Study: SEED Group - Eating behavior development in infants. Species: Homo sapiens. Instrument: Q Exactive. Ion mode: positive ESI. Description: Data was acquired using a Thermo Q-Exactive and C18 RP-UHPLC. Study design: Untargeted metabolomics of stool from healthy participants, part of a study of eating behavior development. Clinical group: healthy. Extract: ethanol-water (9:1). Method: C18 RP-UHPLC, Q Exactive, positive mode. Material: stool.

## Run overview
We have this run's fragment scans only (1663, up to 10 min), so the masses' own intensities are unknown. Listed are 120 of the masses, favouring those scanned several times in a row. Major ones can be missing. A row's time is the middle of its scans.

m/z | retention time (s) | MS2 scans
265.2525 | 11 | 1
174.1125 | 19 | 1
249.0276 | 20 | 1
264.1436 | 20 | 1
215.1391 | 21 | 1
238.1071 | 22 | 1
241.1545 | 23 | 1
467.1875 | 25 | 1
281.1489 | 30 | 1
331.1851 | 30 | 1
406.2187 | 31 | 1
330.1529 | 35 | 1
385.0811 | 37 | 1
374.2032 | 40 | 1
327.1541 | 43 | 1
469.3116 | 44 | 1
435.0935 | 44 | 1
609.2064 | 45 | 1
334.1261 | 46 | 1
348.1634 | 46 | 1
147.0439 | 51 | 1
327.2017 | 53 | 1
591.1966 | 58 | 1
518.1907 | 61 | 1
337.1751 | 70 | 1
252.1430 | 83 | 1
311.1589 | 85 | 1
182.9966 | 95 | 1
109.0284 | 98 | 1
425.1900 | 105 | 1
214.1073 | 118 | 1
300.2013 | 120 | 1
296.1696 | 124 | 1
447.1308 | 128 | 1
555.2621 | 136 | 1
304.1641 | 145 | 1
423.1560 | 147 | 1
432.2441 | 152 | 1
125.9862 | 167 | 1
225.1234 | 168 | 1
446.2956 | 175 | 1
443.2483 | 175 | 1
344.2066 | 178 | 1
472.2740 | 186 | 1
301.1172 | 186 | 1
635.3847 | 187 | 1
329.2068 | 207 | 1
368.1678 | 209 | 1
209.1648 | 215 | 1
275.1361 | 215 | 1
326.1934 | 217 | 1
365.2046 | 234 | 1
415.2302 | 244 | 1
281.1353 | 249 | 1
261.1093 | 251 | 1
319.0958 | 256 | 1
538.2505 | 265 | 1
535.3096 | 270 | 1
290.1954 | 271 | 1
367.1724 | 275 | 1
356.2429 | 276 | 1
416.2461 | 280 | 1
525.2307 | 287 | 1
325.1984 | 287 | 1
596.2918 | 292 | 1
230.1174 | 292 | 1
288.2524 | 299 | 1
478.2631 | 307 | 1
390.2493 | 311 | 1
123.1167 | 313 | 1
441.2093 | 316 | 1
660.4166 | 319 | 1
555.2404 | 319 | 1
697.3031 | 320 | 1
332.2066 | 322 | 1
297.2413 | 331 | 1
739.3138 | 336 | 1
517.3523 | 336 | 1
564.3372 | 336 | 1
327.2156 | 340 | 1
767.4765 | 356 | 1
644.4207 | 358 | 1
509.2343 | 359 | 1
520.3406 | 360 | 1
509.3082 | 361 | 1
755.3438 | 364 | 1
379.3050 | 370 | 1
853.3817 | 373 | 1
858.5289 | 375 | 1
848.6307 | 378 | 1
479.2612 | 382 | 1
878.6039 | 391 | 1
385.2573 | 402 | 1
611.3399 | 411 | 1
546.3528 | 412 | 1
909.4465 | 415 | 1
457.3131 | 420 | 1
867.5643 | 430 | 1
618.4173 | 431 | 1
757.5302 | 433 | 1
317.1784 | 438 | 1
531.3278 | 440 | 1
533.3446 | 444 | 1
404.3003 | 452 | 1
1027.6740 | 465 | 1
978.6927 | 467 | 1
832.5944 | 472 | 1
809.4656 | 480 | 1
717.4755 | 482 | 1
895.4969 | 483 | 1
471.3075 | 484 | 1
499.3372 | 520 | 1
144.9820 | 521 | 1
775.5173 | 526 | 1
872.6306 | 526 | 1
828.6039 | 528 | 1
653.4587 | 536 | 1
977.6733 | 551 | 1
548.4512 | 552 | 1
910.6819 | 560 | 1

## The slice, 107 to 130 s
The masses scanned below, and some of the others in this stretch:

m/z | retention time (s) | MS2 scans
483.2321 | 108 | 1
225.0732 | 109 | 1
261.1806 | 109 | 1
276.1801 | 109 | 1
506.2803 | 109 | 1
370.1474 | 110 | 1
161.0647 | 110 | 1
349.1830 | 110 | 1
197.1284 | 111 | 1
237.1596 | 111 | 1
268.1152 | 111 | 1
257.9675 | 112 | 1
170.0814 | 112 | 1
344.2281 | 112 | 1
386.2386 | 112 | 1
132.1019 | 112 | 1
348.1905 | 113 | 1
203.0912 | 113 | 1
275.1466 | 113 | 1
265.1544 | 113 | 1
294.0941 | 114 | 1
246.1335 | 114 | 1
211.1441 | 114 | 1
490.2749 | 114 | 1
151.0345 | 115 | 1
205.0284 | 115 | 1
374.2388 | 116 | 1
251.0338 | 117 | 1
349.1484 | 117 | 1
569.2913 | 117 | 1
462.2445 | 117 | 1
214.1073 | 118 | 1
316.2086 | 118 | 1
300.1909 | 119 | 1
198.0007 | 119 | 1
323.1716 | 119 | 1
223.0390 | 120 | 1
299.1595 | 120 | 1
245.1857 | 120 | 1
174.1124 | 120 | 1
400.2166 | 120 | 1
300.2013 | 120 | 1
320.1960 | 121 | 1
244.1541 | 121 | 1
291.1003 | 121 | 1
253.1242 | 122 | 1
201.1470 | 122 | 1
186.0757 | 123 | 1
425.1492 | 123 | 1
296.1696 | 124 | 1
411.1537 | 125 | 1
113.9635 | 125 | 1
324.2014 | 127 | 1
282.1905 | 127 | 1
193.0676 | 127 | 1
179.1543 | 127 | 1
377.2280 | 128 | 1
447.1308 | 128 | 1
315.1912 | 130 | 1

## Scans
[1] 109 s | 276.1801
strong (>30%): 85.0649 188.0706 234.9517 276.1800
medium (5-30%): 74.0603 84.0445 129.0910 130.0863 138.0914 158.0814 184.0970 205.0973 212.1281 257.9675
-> By mass alone: 158.0814 C7H12NO3+, 130.0863 C6H12NO2+, 129.0910 C7H13O2+, 85.0649 C5H9O+, 84.0445 C4H6NO+, 74.0603 C3H8NO+. Commonly read as 84.0445 (glutamate or glutamine fragment), though other structures fit. Formula: undetermined. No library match.

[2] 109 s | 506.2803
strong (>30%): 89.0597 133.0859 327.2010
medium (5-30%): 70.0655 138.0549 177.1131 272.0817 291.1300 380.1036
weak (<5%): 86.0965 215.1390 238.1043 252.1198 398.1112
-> Ion C20H44NO13+, likely [M+NH4]+ of C20H40O13; structure open. Confidence 0.93. Likely class: Organooxygen compounds.
Chance of each structure for C20H40O13 [M+NH4]+:
- 0.20 OCCOCCOCCOCCOCCOCCOCCOC1OC(CO)C(O)C(O)C1O (in silico)
- 0.80 none of these
Peaks:
- 327.2010 C14H31O8+
- 177.1131 C8H17O4+
- 89.0597 C4H9O2+

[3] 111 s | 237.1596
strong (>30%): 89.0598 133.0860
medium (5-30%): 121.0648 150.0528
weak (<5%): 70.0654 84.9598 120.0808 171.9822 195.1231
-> Best ion formula, uncertain: C13H21N2O2+. Confidence 0.86.
Peaks:
- 121.0648 C8H9O+

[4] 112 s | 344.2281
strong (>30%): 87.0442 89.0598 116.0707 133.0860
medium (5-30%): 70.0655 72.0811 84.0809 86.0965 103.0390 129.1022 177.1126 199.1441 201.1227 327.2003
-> Composition C14H34NO8+; not identified further. Confidence 0.94.
Peaks:
- 327.2003 C14H31O8+ (loss of NH3)
- 177.1126 C8H17O4+
- 103.0390 C4H7O3+
- 89.0598 C4H9O2+
- 87.0442 C4H7O2+

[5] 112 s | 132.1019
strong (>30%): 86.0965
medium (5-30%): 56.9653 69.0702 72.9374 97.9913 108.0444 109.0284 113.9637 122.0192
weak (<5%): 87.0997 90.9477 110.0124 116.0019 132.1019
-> Ion C6H14NO2+, likely [M+H]+ of C6H13NO2; structure open. Confidence 0.88. Likely class: Carboxylic acids and derivatives.
Chance of each structure for C6H13NO2 [M+H]+:
- 0.11 Leucine, CC(C)CC(N)C(=O)O
- 0.03 Isoleucine, CCC(C)C(N)C(=O)O
- 0.86 none of these
Peaks:
- 132.1019 C6H14NO2+ precursor
- 86.0965 C5H12N+ (loss of CH2O2)
- 69.0702 C5H9+ (loss of CH5NO2)

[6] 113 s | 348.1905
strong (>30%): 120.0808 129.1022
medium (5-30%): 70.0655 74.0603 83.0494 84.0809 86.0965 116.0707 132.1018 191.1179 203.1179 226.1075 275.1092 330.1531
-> Best ion formula, uncertain: C18H26N3O4+. Another ion of the same compound would help confirm this. Confidence 0.77.
Peaks:
- 226.1075 C11H16NO4+
- 203.1179 C12H15N2O+
- 191.1179 C11H15N2O+
- 132.1018 C6H14NO2+
- 129.1022 C6H13N2O+
- 120.0808 C8H10N+
- 116.0707 C5H10NO2+
- 86.0965 C5H12N+
- 84.0809 C5H10N+
- 83.0494 C5H7O+
- 74.0603 C3H8NO+
- 70.0655 C4H8N+

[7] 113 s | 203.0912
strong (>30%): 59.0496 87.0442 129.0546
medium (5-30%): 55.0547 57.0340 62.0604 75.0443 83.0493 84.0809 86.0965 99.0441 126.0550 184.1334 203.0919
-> Precursor loses C6H10O4 to 57.0340. By mass alone: 129.0546 C6H9O3+, 126.0550 C6H8NO2+, 99.0441 C5H7O2+, 87.0442 C4H7O2+, 84.0809 C5H10N+, 83.0493 C5H7O+, 75.0443 C3H7O2+, 62.0604 C2H8NO+, 59.0496 C3H7O+, 57.0340 C3H5O+, 55.0547 C4H7+. Formula: undetermined. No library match.

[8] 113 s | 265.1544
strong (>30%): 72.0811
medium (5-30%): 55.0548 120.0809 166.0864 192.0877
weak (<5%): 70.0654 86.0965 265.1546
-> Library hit: Valylphenylalanine; C14H20N2O3; [M+H]+; CC(C)C(N)C(=O)NC(Cc1ccccc1)C(=O)O. (Organic acids and derivatives > Carboxylic acids and derivatives).
Peaks:
- 265.1546 C14H21N2O3+ precursor
- 166.0864 C9H12NO2+ (piece *NC(Cc1ccccc1)C(=O)O)
- 120.0809 C8H10N+ phenylalanine immonium
- 86.0965 C5H12N+
- 72.0811 C4H10N+ valine immonium
- 70.0654 C4H8N+
- 55.0548 C4H7+

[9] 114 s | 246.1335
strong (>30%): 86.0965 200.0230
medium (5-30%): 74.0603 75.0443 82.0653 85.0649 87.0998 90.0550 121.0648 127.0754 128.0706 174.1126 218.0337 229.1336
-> Best ion formula, uncertain: C11H20NO5+. Confidence 0.57. Likely class: Carboxylic acids and derivatives.
Peaks:
- 174.1126 C8H16NO3+ (loss of C3H4O2)
- 128.0706 C6H10NO2+
- 127.0754 C7H11O2+
- 121.0648 C8H9O+
- 90.0550 C3H8NO2+
- 86.0965 C5H12N+
- 85.0649 C5H9O+
- 82.0653 C5H8N+
- 75.0443 C3H7O2+
- 74.0603 C3H8NO+

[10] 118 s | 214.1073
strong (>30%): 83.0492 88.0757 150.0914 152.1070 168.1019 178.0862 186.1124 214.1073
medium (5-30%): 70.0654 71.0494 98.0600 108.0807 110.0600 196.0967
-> Ion C10H16NO4+, likely [M+H]+ of C10H15NO4; structure open. Confidence 0.79.
Peaks:
- 214.1073 C10H16NO4+ precursor
- 196.0967 C10H14NO3+ (loss of H2O)
- 186.1124 C9H16NO3+ (loss of CO)
- 178.0862 C10H12NO2+ (loss of 2 H2O)
- 168.1019 C9H14NO2+ (loss of CH2O2)
- 152.1070 C9H14NO+ (loss of CH2O3)
- 150.0914 C9H12NO+ (loss of CH2O2 + H2O)
- 110.0600 C6H8NO+
- 108.0807 C7H10N+
- 98.0600 C5H8NO+
- 88.0757 C4H10NO+
- 83.0492 C5H7O+
- 71.0494 C4H7O+
- 70.0654 C4H8N+

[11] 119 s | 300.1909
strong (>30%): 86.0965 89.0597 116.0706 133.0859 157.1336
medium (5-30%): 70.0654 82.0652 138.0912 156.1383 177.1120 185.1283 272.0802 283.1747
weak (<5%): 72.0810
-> Ion C14H26N3O4+, likely [M+H]+ of C14H25N3O4; structure open. Confidence 0.96. Likely class: Carboxylic acids and derivatives.
Chance of each structure for C14H25N3O4 [M+H]+:
- 0.07 Ala-Ile-Pro, CCC(C)C(NC(=O)C(C)N)C(=O)N1CCCC1C(=O)O
- 0.07 Leu-Ala-Pro, CC(C)CC(N)C(=O)NC(C)C(=O)N1CCCC1C(=O)O
- 0.03 Ala-Leu-Pro, CC(C)CC(NC(=O)C(C)N)C(=O)N1CCCC1C(=O)O
- 0.03 Ile-Ala-Pro, CCC(C)C(N)C(=O)NC(C)C(=O)N1CCCC1C(=O)O
- 0.80 none of these
Peaks:
- 185.1283 C9H17N2O2+
- 157.1336 C8H17N2O+
- 156.1383 C9H18NO+
- 138.0912 C8H12NO+
- 116.0706 C5H10NO2+
- 86.0965 C5H12N+
- 82.0652 C5H8N+
- 72.0810 C4H10N+
- 70.0654 C4H8N+

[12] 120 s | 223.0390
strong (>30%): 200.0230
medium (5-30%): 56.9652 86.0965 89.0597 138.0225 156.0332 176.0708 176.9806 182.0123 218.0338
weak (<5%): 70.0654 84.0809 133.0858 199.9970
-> By mass alone: 89.0597 C4H9O2+. Formula: undetermined. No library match.

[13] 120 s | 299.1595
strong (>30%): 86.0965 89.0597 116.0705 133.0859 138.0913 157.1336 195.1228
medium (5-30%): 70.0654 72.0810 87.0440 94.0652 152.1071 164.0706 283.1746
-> Best ion formula, uncertain: C14H23N2O5+. Confidence 0.57.
Peaks:
- 195.1228 C8H19O5+
- 164.0706 C9H10NO2+
- 157.1336 C8H17N2O+
- 152.1071 C9H14NO+
- 138.0913 C8H12NO+
- 116.0705 C5H10NO2+
- 94.0652 C6H8N+
- 89.0597 C4H9O2+
- 87.0440 C4H7O2+
- 86.0965 C5H12N+
- 72.0810 C4H10N+
- 70.0654 C4H8N+

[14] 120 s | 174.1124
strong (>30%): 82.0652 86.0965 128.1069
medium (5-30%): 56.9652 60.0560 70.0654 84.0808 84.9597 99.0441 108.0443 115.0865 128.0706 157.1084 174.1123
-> Composition C8H16NO3+; not identified further. Confidence 1.00.
Peaks:
- 174.1123 C8H16NO3+ precursor
- 128.1069 C7H14NO+ (loss of CH2O2)
- 128.0706 C6H10NO2+ (loss of C2H6O)
- 108.0443 C6H6NO+
- 99.0441 C5H7O2+ (loss of C3H9NO)
- 86.0965 C5H12N+ (loss of C3H4O3)
- 84.0808 C5H10N+ (loss of C3H6O3)
- 82.0652 C5H8N+ (loss of C3H8O3)
- 70.0654 C4H8N+

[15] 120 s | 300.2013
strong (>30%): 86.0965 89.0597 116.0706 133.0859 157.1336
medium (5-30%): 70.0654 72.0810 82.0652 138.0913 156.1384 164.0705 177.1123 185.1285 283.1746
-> Composition C12H30NO7+; not identified further. Confidence 0.99. Likely class: Organooxygen compounds.
Peaks:
- 283.1746 C12H27O7+ (loss of NH3)
- 156.1384 C9H18NO+
- 89.0597 C4H9O2+

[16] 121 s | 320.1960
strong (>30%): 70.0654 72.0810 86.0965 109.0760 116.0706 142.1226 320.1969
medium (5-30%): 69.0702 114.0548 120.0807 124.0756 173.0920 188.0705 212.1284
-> Tentative formulas, best first: C17H26N3O3+, score 0.70. Top candidate: [M+H]+ of C17H25N3O3. Assuming C17H26N3O3+: fragment formulas: 212.1284 C11H18NO3+, 188.0705 C11H10NO2+, 173.0920 C7H13N2O3+, 142.1226 C8H16NO+, 124.0756 C7H10NO+, 120.0807 C8H10N+, 116.0706 C5H10NO2+, 114.0548 C5H8NO2+, 109.0760 C6H9N2+, 86.0965 C5H12N+, 72.0810 C4H10N+, 70.0654 C4H8N+, 69.0702 C5H9+. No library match.

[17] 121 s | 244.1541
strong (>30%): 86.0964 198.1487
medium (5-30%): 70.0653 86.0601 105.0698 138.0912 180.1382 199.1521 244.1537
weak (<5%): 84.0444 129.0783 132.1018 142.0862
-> Composition C12H22NO4+; not identified further. Confidence 1.00. Likely class: Carboxylic acids and derivatives.
Peaks:
- 244.1537 C12H22NO4+ precursor
- 198.1487 C11H20NO2+ (loss of CH2O2)
- 180.1382 C11H18NO+ (loss of CH2O2 + H2O)
- 142.0862 C7H12NO2+
- 138.0912 C8H12NO+
- 105.0698 C8H9+
- 86.0964 C5H12N+
- 86.0601 C4H8NO+
- 70.0653 C4H8N+

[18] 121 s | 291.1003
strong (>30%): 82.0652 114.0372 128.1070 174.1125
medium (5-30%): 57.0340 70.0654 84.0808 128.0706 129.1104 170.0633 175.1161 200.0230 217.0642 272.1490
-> Best ion formula, uncertain: C11H19N2O5S+. Confidence 0.60.
Peaks:
- 217.0642 C8H13N2O3S+ (loss of C3H6O2)
- 174.1125 C8H16NO3+
- 170.0633 C8H12NOS+
- 128.1070 C7H14NO+
- 128.0706 C6H10NO2+
- 114.0372 C5H8NS+
- 84.0808 C5H10N+
- 82.0652 C5H8N+
- 70.0654 C4H8N+
- 57.0340 C3H5O+

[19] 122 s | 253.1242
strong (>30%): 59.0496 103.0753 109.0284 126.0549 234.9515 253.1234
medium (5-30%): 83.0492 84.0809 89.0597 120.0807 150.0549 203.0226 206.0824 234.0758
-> By mass alone: 109.0284 C6H5O2+, 103.0753 C5H11O2+, 89.0597 C4H9O2+, 83.0492 C5H7O+, 59.0496 C3H7O+. Commonly read as 89.0597 (polyethylene glycol unit), though other structures fit. Formula: undetermined. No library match.

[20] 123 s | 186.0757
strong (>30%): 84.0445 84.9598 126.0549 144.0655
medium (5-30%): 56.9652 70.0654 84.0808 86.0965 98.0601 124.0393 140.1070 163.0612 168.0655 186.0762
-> Composition C8H12NO4+; not identified further. Confidence 1.00.
Chance of each structure for C8H13NO5 [M+H-H2O]+:
- 0.16 CC(=O)NC1C2OCC(O2)C(O)C1O
- 0.84 none of these
Peaks:
- 186.0762 C8H12NO4+ precursor
- 168.0655 C8H10NO3+ (loss of H2O)
- 144.0655 C6H10NO3+ (loss of C2H2O)
- 126.0549 C6H8NO2+ (loss of C2H4O2)
- 124.0393 C6H6NO2+ (loss of C2H6O2)
- 98.0601 C5H8NO+ (loss of C3H4O3)
- 86.0965 C5H12N+ (loss of C3O4)
- 84.0808 C5H10N+
- 84.0445 C4H6NO+
- 70.0654 C4H8N+

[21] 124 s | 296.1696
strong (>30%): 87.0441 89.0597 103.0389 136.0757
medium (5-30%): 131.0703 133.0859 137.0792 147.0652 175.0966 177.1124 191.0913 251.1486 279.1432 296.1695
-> Best ion formula, uncertain: C12H26NO7+. Confidence 0.75.
Peaks:
- 296.1695 C12H26NO7+ precursor
- 279.1432 C12H23O7+ (loss of NH3)
- 251.1486 C11H23O6+ (loss of CH3NO)
- 191.0913 C8H15O5+
- 177.1124 C8H17O4+
- 175.0966 C8H15O4+
- 147.0652 C6H11O4+
- 131.0703 C6H11O3+
- 103.0389 C4H7O3+
- 89.0597 C4H9O2+
- 87.0441 C4H7O2+

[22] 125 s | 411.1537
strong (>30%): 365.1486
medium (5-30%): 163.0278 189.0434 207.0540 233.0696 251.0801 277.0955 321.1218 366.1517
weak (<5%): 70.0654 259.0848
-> Precursor loses CH2O2 to 365.1486. Tentative formulas, best first: C14H27N4O8S+, score 0.21. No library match.

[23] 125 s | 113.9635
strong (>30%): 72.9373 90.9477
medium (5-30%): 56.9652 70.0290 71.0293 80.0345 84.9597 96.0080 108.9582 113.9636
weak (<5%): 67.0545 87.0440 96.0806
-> Probably not a sample metabolite as such: iron adduct ion, FeC2H4NO+. Confidence 0.97.

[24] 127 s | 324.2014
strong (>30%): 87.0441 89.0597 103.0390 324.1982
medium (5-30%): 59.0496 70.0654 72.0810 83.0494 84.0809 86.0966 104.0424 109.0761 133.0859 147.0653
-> Tentatively Hexaethylene glycol, OCCOCCOCCOCCOCCOCCO (C12H26O7, [M+CH3CN+H]+). Another ion of the same compound would help confirm this. Confidence 0.53.
Peaks:
- 324.1982 C14H30NO7+ precursor
- 147.0653 C6H11O4+
- 103.0390 C4H7O3+
- 89.0597 C4H9O2+
- 87.0441 C4H7O2+
- 86.0966 C5H12N+
- 84.0809 C5H10N+
- 83.0494 C5H7O+
- 72.0810 C4H10N+
- 70.0654 C4H8N+
- 59.0496 C3H7O+

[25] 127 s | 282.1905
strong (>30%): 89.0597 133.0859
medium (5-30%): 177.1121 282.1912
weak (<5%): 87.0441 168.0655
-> [M+NH4]+ of C12H24O6, probably 18-Crown-6, C1COCCOCCOCCOCCOCCO1. Confidence 0.79. Likely class: Organooxygen compounds.
Chance of each structure for C12H24O6 [M+NH4]+:
- 0.79 18-Crown-6, C1COCCOCCOCCOCCOCCO1
- 0.21 none of these
Peaks:
- 282.1912 C12H28NO6+ precursor
- 177.1121 C8H17O4+
- 89.0597 C4H9O2+
- 87.0441 C4H7O2+

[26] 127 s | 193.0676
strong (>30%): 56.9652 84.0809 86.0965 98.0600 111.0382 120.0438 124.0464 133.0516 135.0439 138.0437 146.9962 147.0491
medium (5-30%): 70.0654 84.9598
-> By mass alone: 98.0600 C5H8NO+. Formula: undetermined. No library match.

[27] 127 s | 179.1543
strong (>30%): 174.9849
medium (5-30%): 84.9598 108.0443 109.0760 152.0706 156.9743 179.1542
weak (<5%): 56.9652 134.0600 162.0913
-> Composition C11H19N2+; not identified further. This scan alone may not settle the call. Some main peaks are unassigned, so the spectrum may be mixed.

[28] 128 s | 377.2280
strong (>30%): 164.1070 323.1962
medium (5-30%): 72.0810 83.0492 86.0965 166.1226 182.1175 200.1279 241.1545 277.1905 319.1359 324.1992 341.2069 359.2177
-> Ion C17H33N2O7+, likely [M+H]+ of C17H32N2O7; structure open. Confidence 0.93.
Peaks:
- 359.2177 C17H31N2O6+ (loss of H2O)
- 341.2069 C17H29N2O5+ (loss of 2 H2O)
- 323.1962 C17H27N2O4+ (loss of 3 H2O)
- 277.1905 C16H25N2O2+
- 241.1545 C12H21N2O3+
- 200.1279 C10H18NO3+
- 182.1175 C10H16NO2+
- 166.1226 C10H16NO+
- 164.1070 C10H14NO+
- 86.0965 C5H12N+
- 83.0492 C5H7O+
- 72.0810 C4H10N+

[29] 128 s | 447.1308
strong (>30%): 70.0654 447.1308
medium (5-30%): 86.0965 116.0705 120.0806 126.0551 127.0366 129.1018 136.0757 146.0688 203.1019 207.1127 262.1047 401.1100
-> Best ion formula, uncertain: C18H24N4NaO6S+. Another ion of the same compound would help confirm this. Confidence 0.73.
Peaks:
- 447.1308 C18H24N4NaO6S+ precursor
- 262.1047 C12H17NNaO4+
- 207.1127 C11H15N2O2+
- 203.1019 C8H15N2O4+
- 146.0688 C6H9N3Na+
- 136.0757 C8H10NO+
- 129.1018 C6H13N2O+
- 127.0366 C4H8NaO3+
- 126.0551 C6H8NO2+
- 120.0806 C8H10N+
- 116.0705 C5H10NO2+
- 86.0965 C5H12N+
- 70.0654 C4H8N+

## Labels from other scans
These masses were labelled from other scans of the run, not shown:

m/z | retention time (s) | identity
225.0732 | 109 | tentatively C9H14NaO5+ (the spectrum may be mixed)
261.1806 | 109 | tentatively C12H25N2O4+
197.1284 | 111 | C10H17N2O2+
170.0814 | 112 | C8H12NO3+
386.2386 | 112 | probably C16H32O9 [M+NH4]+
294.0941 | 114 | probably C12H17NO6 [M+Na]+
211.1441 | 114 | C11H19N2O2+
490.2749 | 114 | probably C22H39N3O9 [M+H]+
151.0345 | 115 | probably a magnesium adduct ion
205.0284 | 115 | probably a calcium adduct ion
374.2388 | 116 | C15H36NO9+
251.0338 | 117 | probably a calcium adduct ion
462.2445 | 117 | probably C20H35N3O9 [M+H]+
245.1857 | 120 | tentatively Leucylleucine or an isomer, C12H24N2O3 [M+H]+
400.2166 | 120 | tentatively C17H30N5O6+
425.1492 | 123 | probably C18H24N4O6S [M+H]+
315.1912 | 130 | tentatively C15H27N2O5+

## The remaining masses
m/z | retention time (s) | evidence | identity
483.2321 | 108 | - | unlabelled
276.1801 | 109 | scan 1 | unlabelled
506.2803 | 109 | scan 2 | probably C20H40O13 [M+NH4]+
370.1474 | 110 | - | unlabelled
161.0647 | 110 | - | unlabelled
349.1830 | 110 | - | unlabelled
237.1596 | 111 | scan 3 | tentatively C13H21N2O2+
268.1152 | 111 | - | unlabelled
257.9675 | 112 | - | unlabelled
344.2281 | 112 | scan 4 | C14H34NO8+
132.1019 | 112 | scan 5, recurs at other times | probably C6H13NO2 [M+H]+ (perhaps background, or a peak's tail)
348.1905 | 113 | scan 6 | tentatively C18H26N3O4+
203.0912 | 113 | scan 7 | unlabelled
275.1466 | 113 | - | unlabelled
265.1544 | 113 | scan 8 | putatively Valylphenylalanine, C14H20N2O3 [M+H]+
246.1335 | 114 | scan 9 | tentatively C11H20NO5+
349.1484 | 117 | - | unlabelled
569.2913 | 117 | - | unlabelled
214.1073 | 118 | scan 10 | probably C10H15NO4 [M+H]+
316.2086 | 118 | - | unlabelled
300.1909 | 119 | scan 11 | probably C14H25N3O4 [M+H]+
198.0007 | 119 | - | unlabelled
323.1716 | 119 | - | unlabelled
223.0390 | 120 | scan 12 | unlabelled
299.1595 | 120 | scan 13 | tentatively C14H23N2O5+
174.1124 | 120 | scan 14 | C8H16NO3+
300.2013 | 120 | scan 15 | C12H30NO7+
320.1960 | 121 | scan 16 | unlabelled
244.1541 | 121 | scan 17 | C12H22NO4+
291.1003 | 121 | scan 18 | tentatively C11H19N2O5S+
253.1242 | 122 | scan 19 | unlabelled
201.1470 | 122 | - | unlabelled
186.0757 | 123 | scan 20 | C8H12NO4+
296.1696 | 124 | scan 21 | tentatively C12H26NO7+
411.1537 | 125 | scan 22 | unlabelled
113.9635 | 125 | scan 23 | probably an iron adduct ion
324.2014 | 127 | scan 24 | tentatively Hexaethylene glycol, C12H26O7 [M+CH3CN+H]+, usually a lab contaminant
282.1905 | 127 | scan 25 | likely 18-Crown-6, C12H24O6 [M+NH4]+, usually a lab contaminant
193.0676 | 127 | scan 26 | unlabelled
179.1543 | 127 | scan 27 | probably C11H19N2+ (the spectrum may be mixed)
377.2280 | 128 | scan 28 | probably C17H32N2O7 [M+H]+
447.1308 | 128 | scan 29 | tentatively C18H24N4NaO6S+